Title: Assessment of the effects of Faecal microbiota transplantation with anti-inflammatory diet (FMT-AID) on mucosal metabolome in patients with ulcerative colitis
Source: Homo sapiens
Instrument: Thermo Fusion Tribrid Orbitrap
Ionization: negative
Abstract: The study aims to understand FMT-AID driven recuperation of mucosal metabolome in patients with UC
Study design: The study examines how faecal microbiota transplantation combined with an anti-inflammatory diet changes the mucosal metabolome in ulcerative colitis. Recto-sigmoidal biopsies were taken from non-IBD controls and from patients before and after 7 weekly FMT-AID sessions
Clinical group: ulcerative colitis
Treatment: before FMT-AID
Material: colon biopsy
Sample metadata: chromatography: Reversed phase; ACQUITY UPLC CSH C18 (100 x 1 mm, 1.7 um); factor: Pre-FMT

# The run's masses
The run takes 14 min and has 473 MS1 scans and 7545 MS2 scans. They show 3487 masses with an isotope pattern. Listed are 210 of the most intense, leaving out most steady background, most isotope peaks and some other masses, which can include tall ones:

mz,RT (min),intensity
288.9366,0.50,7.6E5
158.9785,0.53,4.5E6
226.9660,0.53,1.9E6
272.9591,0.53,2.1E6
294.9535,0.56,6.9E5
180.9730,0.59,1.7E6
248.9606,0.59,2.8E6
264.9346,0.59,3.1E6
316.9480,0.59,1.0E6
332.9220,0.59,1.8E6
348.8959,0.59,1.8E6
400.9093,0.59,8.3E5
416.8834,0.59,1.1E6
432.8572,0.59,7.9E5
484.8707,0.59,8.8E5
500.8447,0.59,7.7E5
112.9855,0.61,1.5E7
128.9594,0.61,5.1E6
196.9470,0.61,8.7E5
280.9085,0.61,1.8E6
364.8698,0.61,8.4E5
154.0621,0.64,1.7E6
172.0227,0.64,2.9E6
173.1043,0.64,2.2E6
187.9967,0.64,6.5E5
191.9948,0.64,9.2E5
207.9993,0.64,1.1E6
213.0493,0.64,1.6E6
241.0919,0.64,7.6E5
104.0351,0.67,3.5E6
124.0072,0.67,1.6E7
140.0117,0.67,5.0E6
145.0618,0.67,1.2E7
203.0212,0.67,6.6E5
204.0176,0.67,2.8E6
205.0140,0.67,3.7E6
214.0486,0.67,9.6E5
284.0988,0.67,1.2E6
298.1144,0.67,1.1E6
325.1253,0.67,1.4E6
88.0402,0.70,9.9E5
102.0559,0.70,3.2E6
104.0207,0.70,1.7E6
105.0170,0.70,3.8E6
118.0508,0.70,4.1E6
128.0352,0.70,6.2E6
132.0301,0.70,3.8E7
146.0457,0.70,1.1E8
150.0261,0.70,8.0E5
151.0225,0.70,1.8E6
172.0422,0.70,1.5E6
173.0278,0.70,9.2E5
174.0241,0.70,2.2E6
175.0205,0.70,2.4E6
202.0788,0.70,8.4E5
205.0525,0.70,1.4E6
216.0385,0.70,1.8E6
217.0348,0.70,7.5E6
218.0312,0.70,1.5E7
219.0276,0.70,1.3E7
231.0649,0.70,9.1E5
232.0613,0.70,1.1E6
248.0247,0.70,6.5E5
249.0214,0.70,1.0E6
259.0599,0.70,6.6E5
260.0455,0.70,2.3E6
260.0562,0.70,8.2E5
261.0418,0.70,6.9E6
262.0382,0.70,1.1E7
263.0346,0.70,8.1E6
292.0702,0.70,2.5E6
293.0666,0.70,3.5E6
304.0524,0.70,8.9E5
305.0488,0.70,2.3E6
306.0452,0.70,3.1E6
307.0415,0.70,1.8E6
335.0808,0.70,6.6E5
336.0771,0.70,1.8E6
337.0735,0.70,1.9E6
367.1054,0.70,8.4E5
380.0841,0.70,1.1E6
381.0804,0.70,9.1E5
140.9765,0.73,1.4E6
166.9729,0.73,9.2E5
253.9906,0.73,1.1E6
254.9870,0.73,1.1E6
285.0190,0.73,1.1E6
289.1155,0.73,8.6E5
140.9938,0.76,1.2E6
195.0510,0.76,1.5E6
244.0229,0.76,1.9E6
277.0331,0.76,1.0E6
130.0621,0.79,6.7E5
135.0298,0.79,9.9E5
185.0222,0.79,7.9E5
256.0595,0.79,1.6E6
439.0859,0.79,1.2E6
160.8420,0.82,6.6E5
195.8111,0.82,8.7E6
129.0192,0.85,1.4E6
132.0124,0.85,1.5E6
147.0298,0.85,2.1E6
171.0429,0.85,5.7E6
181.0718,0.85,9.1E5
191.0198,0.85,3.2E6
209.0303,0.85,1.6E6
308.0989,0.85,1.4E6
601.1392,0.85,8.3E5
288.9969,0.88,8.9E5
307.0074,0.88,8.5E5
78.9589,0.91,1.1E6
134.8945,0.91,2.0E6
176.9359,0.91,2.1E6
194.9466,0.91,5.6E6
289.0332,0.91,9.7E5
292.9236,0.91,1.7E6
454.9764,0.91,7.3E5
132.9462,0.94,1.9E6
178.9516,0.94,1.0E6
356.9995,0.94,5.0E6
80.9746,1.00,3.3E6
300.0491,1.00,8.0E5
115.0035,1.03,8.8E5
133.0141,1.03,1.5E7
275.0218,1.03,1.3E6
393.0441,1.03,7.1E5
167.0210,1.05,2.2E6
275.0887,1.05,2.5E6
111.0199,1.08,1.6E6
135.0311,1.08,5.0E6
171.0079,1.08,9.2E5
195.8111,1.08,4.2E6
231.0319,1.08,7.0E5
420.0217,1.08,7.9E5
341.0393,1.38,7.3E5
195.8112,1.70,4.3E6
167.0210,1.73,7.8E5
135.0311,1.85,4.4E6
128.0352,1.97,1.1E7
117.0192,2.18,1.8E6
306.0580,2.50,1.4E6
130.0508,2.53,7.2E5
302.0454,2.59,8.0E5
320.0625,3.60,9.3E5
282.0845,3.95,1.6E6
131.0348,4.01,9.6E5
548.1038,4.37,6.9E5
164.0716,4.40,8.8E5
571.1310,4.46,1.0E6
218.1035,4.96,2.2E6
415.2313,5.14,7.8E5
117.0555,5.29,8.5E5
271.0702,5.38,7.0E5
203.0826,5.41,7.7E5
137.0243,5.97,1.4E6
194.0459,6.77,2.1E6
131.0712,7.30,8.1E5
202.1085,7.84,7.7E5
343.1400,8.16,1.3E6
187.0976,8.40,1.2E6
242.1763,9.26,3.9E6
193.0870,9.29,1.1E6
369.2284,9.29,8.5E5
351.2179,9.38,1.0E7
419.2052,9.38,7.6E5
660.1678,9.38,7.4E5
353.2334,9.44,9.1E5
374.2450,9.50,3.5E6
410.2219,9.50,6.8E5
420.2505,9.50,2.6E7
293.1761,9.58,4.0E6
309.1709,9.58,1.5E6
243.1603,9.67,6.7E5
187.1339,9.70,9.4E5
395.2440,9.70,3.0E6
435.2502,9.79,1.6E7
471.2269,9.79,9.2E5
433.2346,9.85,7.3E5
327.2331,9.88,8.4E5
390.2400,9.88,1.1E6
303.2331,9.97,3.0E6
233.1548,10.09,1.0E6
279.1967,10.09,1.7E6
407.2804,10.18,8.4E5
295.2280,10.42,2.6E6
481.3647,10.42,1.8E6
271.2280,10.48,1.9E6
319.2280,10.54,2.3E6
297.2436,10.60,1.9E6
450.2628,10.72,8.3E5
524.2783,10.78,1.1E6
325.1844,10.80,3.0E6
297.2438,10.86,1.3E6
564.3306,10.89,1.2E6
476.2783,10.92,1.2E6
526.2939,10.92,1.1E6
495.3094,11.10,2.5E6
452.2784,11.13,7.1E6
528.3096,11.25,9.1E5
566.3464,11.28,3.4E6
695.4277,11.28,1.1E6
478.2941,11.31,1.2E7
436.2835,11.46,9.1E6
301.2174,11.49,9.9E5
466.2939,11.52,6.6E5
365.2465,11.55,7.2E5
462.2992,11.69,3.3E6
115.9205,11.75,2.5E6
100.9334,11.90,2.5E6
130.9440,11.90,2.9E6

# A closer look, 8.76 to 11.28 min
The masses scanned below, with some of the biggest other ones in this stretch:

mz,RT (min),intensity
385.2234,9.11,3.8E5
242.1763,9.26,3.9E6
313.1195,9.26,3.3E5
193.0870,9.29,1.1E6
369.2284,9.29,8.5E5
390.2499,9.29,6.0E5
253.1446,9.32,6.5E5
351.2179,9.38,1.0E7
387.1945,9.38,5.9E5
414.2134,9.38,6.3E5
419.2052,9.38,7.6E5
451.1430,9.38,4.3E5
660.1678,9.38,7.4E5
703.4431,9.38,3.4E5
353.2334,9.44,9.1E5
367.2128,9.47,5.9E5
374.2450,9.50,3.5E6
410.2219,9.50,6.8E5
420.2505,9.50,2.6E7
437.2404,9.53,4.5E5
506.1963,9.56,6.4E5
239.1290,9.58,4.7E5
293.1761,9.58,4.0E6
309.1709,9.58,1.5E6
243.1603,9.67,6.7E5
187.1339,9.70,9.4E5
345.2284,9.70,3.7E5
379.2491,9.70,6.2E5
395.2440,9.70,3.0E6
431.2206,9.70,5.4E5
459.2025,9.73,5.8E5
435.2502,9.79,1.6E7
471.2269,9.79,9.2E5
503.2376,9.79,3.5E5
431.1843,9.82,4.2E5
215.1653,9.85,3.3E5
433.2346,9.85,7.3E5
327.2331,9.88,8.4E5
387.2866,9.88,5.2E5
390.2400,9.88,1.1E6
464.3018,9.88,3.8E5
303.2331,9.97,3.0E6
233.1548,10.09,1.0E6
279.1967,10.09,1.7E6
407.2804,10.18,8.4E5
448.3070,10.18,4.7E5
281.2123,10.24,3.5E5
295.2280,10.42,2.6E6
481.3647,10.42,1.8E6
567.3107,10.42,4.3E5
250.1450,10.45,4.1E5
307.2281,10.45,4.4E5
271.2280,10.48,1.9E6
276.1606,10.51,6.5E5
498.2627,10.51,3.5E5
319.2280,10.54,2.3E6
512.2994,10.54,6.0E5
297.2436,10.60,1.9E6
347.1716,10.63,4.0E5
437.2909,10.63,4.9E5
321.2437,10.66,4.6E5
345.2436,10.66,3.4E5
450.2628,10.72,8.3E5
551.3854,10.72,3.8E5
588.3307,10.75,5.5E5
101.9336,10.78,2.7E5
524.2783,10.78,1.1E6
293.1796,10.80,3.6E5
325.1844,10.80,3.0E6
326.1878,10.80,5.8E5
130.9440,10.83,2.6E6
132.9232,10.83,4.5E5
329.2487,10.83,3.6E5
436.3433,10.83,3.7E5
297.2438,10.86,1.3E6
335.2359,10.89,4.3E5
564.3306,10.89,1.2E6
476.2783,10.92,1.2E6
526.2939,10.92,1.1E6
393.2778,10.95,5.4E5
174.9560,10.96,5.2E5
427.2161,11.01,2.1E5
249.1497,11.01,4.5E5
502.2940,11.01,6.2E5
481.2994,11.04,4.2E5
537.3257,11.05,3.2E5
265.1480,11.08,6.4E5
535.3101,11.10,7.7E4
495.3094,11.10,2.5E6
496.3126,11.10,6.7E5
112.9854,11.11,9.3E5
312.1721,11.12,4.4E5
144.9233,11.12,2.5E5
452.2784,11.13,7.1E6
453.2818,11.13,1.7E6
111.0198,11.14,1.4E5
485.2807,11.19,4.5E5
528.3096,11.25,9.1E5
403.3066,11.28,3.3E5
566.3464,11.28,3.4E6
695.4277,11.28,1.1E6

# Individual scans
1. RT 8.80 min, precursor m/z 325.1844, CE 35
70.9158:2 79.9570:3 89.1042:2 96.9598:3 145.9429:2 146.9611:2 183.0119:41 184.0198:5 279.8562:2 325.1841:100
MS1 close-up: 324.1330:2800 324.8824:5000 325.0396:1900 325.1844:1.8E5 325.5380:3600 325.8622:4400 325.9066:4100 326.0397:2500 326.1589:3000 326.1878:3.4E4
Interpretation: C18H29O3S-; most likely C18H30O3S as [M-H]-. No structure assigned. A better scan would help confirm this. (p = 0.93).
Ranked candidates for C18H30O3S [M-H]-:
  16% 4-dodecan-3-ylbenzenesulfonic acid, CCCCCCCCCC(CC)c1ccc(S(=O)(=O)O)cc1
  11% 4-dodecan-6-ylbenzenesulfonic acid, CCCCCCC(CCCCC)c1ccc(S(=O)(=O)O)cc1
  6% 4-dodecan-2-ylbenzenesulfonic acid, CCCCCCCCCCC(C)c1ccc(S(=O)(=O)O)cc1
  5% Dodecylbenzenesulfonic acid, CCCCCCCCCCCCc1ccc(S(=O)(=O)O)cc1
  62% none of these
Peak assignments:
  183.0119 C8H7O3S-
  184.0198 C8H8O3S-•
  325.1841 precursor

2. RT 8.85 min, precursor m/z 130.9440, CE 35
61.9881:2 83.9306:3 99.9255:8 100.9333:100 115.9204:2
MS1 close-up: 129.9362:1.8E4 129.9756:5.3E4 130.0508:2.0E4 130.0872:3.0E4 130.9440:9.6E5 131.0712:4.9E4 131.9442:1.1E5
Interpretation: Reads as inorganic or metal-containing ion. (p = 0.80)

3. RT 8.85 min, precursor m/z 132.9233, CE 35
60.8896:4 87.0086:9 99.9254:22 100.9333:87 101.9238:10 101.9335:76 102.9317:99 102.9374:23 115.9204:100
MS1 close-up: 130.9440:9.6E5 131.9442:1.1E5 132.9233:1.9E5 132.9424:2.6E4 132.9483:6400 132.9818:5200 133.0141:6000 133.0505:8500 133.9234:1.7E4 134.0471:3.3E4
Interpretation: Reads as inorganic or metal-containing ion. (p = 0.80)

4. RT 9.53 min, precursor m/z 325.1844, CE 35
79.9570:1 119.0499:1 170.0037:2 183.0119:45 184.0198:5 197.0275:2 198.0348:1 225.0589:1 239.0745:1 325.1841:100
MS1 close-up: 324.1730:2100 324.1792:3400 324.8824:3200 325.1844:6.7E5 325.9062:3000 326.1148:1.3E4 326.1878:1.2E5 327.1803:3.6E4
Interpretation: The ion is C18H29O3S-. (p = 1.00).
Peak assignments:
  183.0119 C8H7O3S-
  184.0198 C8H8O3S-•
  197.0275 C9H9O3S-
  325.1841 precursor

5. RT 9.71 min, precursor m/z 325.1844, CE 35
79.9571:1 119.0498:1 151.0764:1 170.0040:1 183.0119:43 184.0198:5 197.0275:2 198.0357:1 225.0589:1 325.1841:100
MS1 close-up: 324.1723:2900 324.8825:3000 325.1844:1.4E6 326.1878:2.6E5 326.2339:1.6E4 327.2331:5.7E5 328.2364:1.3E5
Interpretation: The ion is C18H29O3S-. (p = 1.00).
Peak assignments:
  183.0119 C8H7O3S-
  184.0198 C8H8O3S-•
  197.0275 C9H9O3S-
  325.1841 precursor

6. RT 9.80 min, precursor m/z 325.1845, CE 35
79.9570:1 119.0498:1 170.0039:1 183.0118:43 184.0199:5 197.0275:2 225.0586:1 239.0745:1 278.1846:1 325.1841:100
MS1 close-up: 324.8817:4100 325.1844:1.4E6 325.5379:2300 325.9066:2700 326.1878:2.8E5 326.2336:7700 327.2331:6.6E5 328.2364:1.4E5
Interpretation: The ion is C18H29O3S-. (p = 1.00). Class: Benzene and substituted derivatives.
Peak assignments:
  183.0118 C8H7O3S-
  184.0199 C8H8O3S-•
  197.0275 C9H9O3S-
  325.1841 precursor

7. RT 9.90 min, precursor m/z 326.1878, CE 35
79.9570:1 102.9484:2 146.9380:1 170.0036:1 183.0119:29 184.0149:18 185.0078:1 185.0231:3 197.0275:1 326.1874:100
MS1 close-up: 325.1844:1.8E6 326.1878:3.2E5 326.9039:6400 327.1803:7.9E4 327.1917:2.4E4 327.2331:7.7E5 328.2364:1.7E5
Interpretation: C18H29O3S-; most likely C18H30O3S as [M-H]-. No structure assigned. The selected precursor is its M+1 isotope peak. (p = 0.93)

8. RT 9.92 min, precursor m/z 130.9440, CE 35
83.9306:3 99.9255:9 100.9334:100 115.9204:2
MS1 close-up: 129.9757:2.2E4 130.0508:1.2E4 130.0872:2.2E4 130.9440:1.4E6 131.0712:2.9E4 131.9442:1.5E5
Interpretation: Reads as inorganic or metal-containing ion. (p = 0.80)

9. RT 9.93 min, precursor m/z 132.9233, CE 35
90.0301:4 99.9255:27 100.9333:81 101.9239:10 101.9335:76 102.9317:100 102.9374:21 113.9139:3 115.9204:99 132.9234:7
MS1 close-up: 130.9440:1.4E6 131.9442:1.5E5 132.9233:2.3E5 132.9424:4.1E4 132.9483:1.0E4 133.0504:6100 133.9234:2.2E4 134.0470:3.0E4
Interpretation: Reads as inorganic or metal-containing ion. (p = 0.80)

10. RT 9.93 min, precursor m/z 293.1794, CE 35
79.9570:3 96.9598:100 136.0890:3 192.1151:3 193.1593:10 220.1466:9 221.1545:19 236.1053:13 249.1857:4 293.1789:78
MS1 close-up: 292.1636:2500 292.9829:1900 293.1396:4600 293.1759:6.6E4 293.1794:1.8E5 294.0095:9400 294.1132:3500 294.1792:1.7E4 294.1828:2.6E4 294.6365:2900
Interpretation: [M-H]- of C14H30O4S; a weak lead is Myristyl sulfate, CCCCCCCCCCCCCCOS(=O)(=O)O or something close to it. (p = 0.50).
Peak assignments:
  96.9598 HO4S-
  193.1593 C13H21O-
  221.1545 C14H21O2-
  293.1789 precursor

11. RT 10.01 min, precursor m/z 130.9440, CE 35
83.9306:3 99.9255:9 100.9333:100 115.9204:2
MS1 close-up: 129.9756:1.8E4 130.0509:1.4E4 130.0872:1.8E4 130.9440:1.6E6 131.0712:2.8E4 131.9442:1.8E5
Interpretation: Reads as inorganic or metal-containing ion. (p = 0.80)

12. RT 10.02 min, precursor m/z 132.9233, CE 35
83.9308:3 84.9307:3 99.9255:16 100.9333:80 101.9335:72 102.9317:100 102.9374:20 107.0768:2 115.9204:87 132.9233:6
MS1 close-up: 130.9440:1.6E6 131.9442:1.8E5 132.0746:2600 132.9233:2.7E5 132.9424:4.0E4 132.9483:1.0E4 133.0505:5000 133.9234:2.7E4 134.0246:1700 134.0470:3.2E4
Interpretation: Reads as inorganic or metal-containing ion. (p = 0.80)

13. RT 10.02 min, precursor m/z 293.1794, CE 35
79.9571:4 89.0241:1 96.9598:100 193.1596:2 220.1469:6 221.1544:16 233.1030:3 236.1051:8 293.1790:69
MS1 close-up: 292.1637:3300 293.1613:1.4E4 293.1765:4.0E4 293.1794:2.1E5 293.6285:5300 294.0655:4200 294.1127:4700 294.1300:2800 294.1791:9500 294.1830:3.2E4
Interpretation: [M-H]- of C14H30O4S; a weak lead is Myristyl sulfate, CCCCCCCCCCCCCCOS(=O)(=O)O or something close to it. (p = 0.51).
Peak assignments:
  96.9598 HO4S-
  221.1544 C14H21O2-
  293.1790 precursor

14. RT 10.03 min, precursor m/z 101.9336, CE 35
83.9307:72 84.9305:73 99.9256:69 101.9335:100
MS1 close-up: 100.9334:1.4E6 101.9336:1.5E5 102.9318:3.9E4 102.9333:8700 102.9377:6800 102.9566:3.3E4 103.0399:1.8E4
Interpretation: Reads as inorganic or metal-containing ion. A better scan would help confirm this. (p = 0.78)

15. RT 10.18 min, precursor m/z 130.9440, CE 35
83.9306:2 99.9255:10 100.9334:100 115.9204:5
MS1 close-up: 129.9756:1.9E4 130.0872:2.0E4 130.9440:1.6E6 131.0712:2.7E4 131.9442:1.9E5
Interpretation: Reads as inorganic or metal-containing ion. (p = 0.80)

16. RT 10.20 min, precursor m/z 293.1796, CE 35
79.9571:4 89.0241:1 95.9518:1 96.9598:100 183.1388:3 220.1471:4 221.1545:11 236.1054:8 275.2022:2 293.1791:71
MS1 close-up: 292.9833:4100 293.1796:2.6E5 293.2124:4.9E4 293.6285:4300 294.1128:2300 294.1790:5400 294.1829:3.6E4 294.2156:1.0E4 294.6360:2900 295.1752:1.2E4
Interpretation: [M-H]- of C14H30O4S; a weak lead is Myristyl sulfate, CCCCCCCCCCCCCCOS(=O)(=O)O or something close to it. (p = 0.51).
Peak assignments:
  96.9598 HO4S-
  221.1545 C14H21O2-
  293.1791 precursor

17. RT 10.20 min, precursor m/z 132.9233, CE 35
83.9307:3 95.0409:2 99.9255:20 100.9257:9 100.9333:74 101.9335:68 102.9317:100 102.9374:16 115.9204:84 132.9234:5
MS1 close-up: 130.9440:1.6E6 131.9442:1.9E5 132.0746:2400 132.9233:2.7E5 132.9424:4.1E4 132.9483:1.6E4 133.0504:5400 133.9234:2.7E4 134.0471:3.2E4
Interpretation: Reads as inorganic or metal-containing ion. (p = 0.80)

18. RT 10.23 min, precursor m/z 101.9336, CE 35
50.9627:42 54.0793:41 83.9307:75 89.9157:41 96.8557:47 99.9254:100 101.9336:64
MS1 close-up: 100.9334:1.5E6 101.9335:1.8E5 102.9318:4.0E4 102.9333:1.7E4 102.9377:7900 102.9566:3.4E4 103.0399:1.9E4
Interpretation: Reads as inorganic or metal-containing ion. (p = 0.65)

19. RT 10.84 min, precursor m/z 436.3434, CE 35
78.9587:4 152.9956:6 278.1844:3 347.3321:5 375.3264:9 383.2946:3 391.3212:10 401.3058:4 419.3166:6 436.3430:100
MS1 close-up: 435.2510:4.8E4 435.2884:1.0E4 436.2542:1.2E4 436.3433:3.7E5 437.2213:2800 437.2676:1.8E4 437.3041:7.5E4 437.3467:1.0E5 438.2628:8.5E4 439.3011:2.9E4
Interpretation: The ion is C26H46NO4-. (p = 0.95).
Peak assignments:
  347.3321 C24H43O- (C2H3NO3 lost)
  375.3264 C25H43O2- (CH3NO2 lost)
  383.2946 C26H39O2- (2 H2O + NH3 lost)
  391.3212 C25H43O3- (CH3NO lost)
  401.3058 C26H41O3- (H2O + NH3 lost)
  419.3166 C26H43O4- (NH3 lost)
  436.3430 precursor

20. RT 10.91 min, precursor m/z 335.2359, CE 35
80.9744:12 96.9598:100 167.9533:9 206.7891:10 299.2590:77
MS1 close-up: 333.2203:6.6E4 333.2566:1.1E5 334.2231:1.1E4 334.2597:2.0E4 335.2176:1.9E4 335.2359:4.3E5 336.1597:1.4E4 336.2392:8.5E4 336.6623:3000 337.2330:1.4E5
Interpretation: Ion formula probably C18H36ClO3-.

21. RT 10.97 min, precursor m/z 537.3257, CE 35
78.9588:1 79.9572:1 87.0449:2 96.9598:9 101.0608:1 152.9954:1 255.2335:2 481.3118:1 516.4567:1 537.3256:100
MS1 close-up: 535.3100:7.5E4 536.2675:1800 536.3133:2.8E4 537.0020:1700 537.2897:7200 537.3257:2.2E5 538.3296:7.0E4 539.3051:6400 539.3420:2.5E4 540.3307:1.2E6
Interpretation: C30H49O6S-; most likely C30H50O6S as [M-H]-. No structure assigned. (p = 0.94).
Ranked candidates for C30H50O6S [M-H]-:
  12% CC(C)=CC(O)CC(C)C1CCC2(C)C3CCC4C(C)(CO)C(OS(=O)(=O)O)CCC45CC35CCC12C
  88% none of these
Peak assignments:
  87.0449 C4H7O2-
  96.9598 HO4S-
  101.0608 C5H9O2-
  537.3256 precursor

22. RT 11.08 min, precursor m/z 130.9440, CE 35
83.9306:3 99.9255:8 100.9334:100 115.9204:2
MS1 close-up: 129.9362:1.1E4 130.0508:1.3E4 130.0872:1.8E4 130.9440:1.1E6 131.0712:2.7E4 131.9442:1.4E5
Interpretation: Reads as inorganic or metal-containing ion. (p = 0.80)

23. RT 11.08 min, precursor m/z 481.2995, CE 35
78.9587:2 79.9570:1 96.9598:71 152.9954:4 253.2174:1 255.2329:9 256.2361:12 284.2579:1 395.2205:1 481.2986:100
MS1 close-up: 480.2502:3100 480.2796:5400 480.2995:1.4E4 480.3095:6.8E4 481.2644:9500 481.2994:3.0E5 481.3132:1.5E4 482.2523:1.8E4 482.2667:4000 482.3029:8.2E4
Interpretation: [M-H]- of C27H46O5S; a weak lead is larsucosterol, CC(CCCC(C)(C)O)C1CCC2C3CC=C4CC(OS(=O)(=O)O)CCC4(C)C3CCC12C or something close to it. (p = 0.53). Class: Steroids and steroid derivatives.
Ranked candidates for C27H46O5S [M-H]-:
  30% larsucosterol, CC(CCCC(C)(C)O)C1CCC2C3CC=C4CC(OS(=O)(=O)O)CCC4(C)C3CCC12C
  6% hydroxycholesterol 3-sulfate, CC(C)C(O)CCC(C)C1CCC2C3CC=C4CC(OS(=O)(=O)O)CCC4(C)C3CCC12C
  5% CC(C)CCCC(C)C1CCC2C3CC4OC45CC(OS(=O)(=O)O)CCC5(C)C3CCC12C
  5% hydroxycholesterol 24-sulfate, CC(C)C(CCC(C)C1CCC2C3CC=C4CC(O)CCC4(C)C3CCC12C)OS(=O)(=O)O
  54% none of these
Peak assignments:
  96.9598 HO4S-
  255.2329 C16H31O2-
  481.2986 precursor

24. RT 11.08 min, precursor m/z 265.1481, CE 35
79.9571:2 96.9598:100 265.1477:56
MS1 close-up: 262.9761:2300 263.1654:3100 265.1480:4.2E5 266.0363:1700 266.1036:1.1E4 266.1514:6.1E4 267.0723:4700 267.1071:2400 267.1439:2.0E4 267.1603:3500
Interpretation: Likely Dodecyl sulfate, CCCCCCCCCCCCOS(=O)(=O)O or a close isomer (C12H26O4S, [M-H]-). (p = 0.80).
Peak assignments:
  96.9598 HO4S-
  265.1477 precursor

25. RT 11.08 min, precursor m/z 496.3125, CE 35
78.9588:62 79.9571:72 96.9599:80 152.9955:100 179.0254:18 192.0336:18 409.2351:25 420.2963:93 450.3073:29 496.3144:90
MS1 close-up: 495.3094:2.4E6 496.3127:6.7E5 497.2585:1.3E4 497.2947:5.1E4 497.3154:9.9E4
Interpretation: Ion formula probably C24H48O8P-. The selected precursor is its M+1 isotope peak.

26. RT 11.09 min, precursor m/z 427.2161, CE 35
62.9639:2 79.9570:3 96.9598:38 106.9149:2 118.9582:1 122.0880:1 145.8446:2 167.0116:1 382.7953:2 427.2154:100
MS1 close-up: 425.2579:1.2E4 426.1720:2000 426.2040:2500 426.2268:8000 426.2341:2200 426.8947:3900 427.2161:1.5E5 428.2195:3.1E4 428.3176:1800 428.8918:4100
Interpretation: C22H35O6S-; most likely C22H36O6S as [M-H]-. No structure assigned. A better scan would help confirm this. (p = 0.84).
Peak assignments:
  96.9598 HO4S-
  427.2154 precursor

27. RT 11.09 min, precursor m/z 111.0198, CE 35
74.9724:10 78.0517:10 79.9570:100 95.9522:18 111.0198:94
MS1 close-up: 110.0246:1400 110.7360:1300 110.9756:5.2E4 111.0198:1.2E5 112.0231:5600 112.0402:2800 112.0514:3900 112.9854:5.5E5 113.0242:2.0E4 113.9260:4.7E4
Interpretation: Reads as inorganic or metal-containing ion. (p = 0.65)

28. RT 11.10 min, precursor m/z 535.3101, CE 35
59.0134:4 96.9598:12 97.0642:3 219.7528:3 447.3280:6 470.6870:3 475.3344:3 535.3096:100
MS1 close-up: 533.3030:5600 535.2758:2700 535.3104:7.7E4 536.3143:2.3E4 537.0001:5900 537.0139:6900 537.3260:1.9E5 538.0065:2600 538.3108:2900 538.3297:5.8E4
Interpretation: Tentative formulas, best first: C30H47O6S-, score 0.34. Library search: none.

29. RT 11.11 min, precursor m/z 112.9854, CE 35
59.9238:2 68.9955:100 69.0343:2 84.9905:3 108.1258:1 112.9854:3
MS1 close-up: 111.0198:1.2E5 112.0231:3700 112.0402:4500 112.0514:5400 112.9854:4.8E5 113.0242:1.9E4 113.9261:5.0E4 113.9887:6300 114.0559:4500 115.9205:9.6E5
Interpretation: [M-H]- of C2HF3O2, probably Trifluoroacetic acid, O=C(O)C(F)(F)F. (p = 0.81).
Ranked candidates for C2HF3O2 [M-H]-:
  81% Trifluoroacetic acid, O=C(O)C(F)(F)F
  19% none of these
Peak assignments:
  68.9955 CF3- (CO2 lost)
  112.9854 precursor

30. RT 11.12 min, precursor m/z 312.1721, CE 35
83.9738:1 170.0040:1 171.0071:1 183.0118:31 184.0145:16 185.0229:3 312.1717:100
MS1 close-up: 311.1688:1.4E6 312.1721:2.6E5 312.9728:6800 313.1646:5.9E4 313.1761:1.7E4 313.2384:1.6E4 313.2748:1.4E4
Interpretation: C17H27O3S-; most likely C17H28O3S as [M-H]-. No structure assigned. The selected precursor is its M+1 isotope peak. (p = 0.93)

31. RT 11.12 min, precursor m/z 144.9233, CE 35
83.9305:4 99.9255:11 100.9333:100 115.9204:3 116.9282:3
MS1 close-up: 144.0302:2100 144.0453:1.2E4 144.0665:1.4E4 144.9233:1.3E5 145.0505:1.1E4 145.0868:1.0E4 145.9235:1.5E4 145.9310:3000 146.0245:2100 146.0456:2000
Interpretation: Reads as inorganic or metal-containing ion. (p = 0.80)

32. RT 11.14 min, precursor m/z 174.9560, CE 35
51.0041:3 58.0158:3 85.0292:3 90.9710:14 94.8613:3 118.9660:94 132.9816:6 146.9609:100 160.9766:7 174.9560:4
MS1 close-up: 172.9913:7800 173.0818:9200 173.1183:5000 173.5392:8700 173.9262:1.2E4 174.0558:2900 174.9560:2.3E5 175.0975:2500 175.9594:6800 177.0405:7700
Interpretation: Probably not a sample metabolite as such: calcium adduct ion, CaC3H3O6-. (p = 0.89)

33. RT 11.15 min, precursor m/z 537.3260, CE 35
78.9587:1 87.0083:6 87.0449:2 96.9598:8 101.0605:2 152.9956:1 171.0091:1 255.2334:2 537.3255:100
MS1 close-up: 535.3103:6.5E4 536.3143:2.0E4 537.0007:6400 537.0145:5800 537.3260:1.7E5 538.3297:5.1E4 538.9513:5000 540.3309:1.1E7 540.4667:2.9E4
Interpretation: C30H49O6S-; most likely C30H50O6S as [M-H]-. No structure assigned. A better scan would help confirm this. (p = 0.88).
Ranked candidates for C30H50O6S [M-H]-:
  12% CC(C)=CC(O)CC(C)C1CCC2(C)C3CCC4C(C)(CO)C(OS(=O)(=O)O)CCC45CC35CCC12C
  88% none of these
Peak assignments:
  87.0083 C3H3O3-
  87.0449 C4H7O2-
  96.9598 HO4S-
  101.0605 C5H9O2-
  255.2334 C16H31O2-
  537.3255 precursor

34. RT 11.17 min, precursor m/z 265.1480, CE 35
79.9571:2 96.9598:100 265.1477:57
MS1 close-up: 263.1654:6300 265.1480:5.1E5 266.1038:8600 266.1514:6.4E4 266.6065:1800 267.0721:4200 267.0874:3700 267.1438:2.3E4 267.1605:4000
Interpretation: Likely Dodecyl sulfate, CCCCCCCCCCCCOS(=O)(=O)O or a close isomer (C12H26O4S, [M-H]-). (p = 0.71).
Peak assignments:
  96.9598 HO4S-
  265.1477 precursor

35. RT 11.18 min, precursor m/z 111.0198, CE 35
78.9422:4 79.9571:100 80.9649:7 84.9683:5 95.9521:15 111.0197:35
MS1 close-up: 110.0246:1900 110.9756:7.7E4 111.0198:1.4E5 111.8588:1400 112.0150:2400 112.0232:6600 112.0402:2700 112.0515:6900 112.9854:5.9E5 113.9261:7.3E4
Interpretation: Reads as inorganic or metal-containing ion. A better scan would help confirm this. (p = 0.78)

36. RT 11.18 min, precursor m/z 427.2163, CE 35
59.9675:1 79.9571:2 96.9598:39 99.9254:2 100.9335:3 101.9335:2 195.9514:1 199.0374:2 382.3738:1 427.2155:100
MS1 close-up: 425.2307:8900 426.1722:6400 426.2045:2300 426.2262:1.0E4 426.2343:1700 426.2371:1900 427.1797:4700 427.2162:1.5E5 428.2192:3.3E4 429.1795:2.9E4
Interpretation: C22H35O6S-; most likely C22H36O6S as [M-H]-. No structure assigned. A better scan would help confirm this. (p = 0.79).
Ranked candidates for C22H36O6S [M-H]-:
  9% CC1(C2CCC3C2(C)CCC2C(C)(C)C(OS(=O)(=O)O)CCC23C)CCC(=O)O1
  3% C=C1CCC2C(C)(COC(C)=O)CCCC2(C)C1CCC(C)=CCOS(=O)(=O)O (in silico)
  88% none of these
Peak assignments:
  96.9598 HO4S-
  427.2155 precursor

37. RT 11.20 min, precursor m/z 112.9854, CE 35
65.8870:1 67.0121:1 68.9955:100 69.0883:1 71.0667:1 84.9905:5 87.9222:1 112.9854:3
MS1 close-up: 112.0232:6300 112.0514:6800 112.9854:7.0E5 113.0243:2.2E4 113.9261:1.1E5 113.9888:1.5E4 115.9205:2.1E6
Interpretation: Tentatively Trifluoroacetic acid, O=C(O)C(F)(F)F (C2HF3O2, [M-H]-). (p = 0.53).
Ranked candidates for C2HF3O2 [M-H]-:
  53% Trifluoroacetic acid, O=C(O)C(F)(F)F
  47% none of these
Peak assignments:
  68.9955 CF3- (CO2 lost)
  84.9905 CF3O- (CO lost)
  112.9854 precursor

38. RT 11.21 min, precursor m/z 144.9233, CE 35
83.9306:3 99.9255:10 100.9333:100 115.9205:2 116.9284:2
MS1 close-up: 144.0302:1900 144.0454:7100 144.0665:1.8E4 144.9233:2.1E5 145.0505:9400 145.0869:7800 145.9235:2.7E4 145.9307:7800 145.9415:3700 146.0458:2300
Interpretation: Reads as inorganic or metal-containing ion. (p = 0.80)

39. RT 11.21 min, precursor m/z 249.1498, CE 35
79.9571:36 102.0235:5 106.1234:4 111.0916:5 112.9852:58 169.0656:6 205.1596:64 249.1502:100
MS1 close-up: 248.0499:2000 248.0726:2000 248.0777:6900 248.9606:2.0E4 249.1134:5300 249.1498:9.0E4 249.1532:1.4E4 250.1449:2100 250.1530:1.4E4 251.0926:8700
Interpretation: C15H21O3-; most likely C15H22O3 as [M-H]-. No structure assigned.

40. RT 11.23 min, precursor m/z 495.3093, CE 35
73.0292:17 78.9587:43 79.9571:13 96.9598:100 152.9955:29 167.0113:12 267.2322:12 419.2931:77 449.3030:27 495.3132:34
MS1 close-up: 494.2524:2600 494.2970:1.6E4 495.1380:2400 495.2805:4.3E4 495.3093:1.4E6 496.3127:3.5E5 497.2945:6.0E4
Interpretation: Ion formula probably C24H48O8P-. A better scan would help confirm this. (p = 0.88).
Peak assignments:
  73.0292 C3H5O2-
  78.9587 O3P-
  152.9955 C3H6O5P-
  167.0113 C4H8O5P-
  267.2322 C17H31O2-
  419.2931 C22H44O5P- (C2H4O3 lost)
  449.3030 C23H46O6P- (CH2O2 lost)
  495.3132 precursor

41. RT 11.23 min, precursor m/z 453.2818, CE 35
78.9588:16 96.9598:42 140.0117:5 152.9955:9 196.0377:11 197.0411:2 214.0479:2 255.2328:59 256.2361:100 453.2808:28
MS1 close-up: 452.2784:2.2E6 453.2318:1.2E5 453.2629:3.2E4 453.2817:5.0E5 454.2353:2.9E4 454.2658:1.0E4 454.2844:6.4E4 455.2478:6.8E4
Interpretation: The ion is C21H43NO7P-. The selected precursor is its M+1 isotope peak.

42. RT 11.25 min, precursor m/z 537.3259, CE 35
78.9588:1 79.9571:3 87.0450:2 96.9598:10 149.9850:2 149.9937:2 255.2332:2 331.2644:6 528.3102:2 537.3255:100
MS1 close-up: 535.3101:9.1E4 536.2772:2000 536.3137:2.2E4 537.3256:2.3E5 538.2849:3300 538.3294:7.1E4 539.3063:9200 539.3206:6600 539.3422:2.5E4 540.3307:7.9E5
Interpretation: C30H49O6S-; most likely C30H50O6S as [M-H]-. No structure assigned. A better scan would help confirm this. (p = 0.88).
Ranked candidates for C30H50O6S [M-H]-:
  12% CC(C)=CC(O)CC(C)C1CCC2(C)C3CCC4C(C)(CO)C(OS(=O)(=O)O)CCC45CC35CCC12C
  88% none of these
Peak assignments:
  87.0450 C4H7O2-
  96.9598 HO4S-
  255.2332 C16H31O2-
  331.2644 C22H35O2-
  537.3255 precursor

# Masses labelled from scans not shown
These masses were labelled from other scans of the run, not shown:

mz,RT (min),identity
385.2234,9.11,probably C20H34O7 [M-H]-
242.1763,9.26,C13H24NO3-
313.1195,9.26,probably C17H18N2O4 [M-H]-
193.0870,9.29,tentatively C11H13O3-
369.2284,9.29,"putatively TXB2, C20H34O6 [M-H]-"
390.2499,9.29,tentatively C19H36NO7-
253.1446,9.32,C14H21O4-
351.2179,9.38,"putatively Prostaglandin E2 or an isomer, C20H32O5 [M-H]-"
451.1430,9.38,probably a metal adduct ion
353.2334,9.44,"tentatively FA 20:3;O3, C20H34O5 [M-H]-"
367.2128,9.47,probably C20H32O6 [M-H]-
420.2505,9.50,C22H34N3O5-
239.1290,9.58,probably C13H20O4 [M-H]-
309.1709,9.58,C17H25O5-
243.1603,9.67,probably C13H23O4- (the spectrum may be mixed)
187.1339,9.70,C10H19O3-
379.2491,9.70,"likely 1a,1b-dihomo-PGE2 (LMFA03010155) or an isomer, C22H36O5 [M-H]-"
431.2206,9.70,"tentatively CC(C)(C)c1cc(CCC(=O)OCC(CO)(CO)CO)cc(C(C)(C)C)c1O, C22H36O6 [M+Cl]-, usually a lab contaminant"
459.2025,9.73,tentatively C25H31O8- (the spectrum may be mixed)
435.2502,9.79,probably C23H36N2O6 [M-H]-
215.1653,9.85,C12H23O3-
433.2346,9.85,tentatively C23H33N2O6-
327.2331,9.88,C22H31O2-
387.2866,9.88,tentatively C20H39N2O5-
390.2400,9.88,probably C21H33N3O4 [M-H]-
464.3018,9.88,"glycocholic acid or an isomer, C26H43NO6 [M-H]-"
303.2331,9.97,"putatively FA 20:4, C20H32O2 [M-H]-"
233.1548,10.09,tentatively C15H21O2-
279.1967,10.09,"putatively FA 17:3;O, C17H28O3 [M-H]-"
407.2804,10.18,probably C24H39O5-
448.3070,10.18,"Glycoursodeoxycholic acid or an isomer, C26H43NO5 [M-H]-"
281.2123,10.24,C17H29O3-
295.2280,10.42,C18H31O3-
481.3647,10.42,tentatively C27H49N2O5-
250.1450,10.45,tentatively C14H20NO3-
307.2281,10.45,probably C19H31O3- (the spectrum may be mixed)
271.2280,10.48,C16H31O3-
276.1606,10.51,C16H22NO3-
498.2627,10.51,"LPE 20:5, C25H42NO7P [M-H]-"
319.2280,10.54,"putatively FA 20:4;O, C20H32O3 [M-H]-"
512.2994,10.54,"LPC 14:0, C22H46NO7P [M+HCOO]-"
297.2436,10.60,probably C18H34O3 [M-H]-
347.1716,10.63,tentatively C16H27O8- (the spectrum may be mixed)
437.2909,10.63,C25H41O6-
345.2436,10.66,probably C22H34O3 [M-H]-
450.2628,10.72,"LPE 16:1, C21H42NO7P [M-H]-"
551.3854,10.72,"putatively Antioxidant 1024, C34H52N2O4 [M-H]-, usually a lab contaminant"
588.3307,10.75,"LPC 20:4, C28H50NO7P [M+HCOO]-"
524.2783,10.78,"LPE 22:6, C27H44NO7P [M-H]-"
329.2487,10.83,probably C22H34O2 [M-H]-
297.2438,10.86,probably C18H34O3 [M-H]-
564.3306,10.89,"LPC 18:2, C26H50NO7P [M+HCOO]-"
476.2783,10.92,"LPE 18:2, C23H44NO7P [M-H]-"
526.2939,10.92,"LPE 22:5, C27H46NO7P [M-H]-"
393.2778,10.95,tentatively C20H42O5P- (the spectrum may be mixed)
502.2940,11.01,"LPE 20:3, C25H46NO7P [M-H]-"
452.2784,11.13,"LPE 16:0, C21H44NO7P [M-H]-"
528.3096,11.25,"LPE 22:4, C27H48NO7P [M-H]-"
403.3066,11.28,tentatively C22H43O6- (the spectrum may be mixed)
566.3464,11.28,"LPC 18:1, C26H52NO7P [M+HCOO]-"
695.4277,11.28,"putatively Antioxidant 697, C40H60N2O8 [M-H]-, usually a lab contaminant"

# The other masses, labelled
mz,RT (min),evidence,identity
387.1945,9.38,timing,probably [M+Cl]- of the molecule that gives 351.2179 (putatively Prostaglandin E2 or an isomer)
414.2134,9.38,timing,probably [M+NO3]- of the molecule that gives 351.2179 (putatively Prostaglandin E2 or an isomer)
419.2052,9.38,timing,probably [M-H+HCOONa]- of the molecule that gives 351.2179 (putatively Prostaglandin E2 or an isomer)
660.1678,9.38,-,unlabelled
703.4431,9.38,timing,probably [2M-H]- of the molecule that gives 351.2179 (putatively Prostaglandin E2 or an isomer)
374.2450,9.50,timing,probably [M-H]- of the molecule that gives 420.2505 (C21H33N3O3)
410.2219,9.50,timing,probably [M+Cl]- of the molecule that gives 420.2505 (C21H33N3O3)
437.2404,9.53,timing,probably [M+NO3]- of the molecule that gives 420.2505 (C21H33N3O3)
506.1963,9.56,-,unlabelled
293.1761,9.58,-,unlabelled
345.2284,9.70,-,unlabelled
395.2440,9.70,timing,"probably [M-H]- of the molecule that gives 431.2206 (C22H36O6), usually a lab contaminant"
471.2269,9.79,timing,probably [M+Cl]- of the molecule that gives 435.2502 (C23H36N2O6)
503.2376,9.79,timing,probably [M-H+HCOONa]- of the molecule that gives 435.2502 (C23H36N2O6)
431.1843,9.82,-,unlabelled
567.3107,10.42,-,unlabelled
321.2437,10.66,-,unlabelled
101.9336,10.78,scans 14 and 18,probably an inorganic or metal-containing ion
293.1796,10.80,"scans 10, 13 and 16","tentatively Myristyl sulfate or an isomer, C14H30O4S [M-H]-, usually a lab contaminant"
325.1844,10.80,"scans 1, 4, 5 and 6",probably C18H30O3S [M-H]-
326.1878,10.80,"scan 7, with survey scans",probably an isotope peak of 325.1844
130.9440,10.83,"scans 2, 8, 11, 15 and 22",probably an inorganic or metal-containing ion
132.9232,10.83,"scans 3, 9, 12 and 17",probably an inorganic or metal-containing ion
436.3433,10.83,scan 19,C26H46NO4-
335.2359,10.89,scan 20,tentatively C18H36ClO3-
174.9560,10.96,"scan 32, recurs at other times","probably a calcium adduct ion (perhaps background, or a peak's tail)"
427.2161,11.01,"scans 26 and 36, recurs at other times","probably C22H36O6S [M-H]- (perhaps background, or a peak's tail)"
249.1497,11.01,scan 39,probably C15H22O3 [M-H]-
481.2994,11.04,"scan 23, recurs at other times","tentatively larsucosterol or an isomer, C27H46O5S [M-H]- (perhaps background, or a peak's tail)"
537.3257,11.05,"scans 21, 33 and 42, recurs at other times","probably C30H50O6S [M-H]- (perhaps background, or a peak's tail)"
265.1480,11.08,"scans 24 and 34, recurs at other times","likely Dodecyl sulfate or an isomer, C12H26O4S [M-H]-, usually a lab contaminant (perhaps background, or a peak's tail)"
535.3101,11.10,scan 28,unlabelled
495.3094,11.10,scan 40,tentatively C24H48O8P-
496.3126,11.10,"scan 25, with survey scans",probably an isotope peak of 495.3094
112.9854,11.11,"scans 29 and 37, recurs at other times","likely Trifluoroacetic acid, C2HF3O2 [M-H]-, usually a lab contaminant (perhaps background, or a peak's tail)"
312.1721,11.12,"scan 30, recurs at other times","perhaps an isotope peak of C17H27O3S- (perhaps background, or a peak's tail)"
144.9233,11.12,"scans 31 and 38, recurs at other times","probably an inorganic or metal-containing ion (perhaps background, or a peak's tail)"
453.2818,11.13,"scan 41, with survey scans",probably an isotope peak of 452.2784
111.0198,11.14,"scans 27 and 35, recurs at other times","probably an inorganic or metal-containing ion (perhaps background, or a peak's tail)"
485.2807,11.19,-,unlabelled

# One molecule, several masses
- At 9.38 min, 5 masses probably come from one molecule, putatively Prostaglandin E2 or an isomer (C20H32O5): 351.2179 [M-H]-, 387.1945 [M+Cl]-, 414.2134 [M+NO3]-, 419.2052 [M-H+HCOONa]- and 703.4431 [2M-H]-.
- At 9.50 min, 4 masses probably come from one molecule, C21H33N3O3: 420.2505 [M+HCOO]-, 374.2450 [M-H]-, 410.2219 [M+Cl]- and 437.2404 [M+NO3]-.
- At 9.70 min, 2 masses probably come from one molecule, tentatively CC(C)(C)c1cc(CCC(=O)OCC(CO)(CO)CO)cc(C(C)(C)C)c1O (C22H36O6), usually a lab contaminant: 431.2206 [M+Cl]- and 395.2440 [M-H]-.
- At 9.79 min, 3 masses probably come from one molecule, C23H36N2O6: 435.2502 [M-H]-, 471.2269 [M+Cl]- and 503.2376 [M-H+HCOONa]-.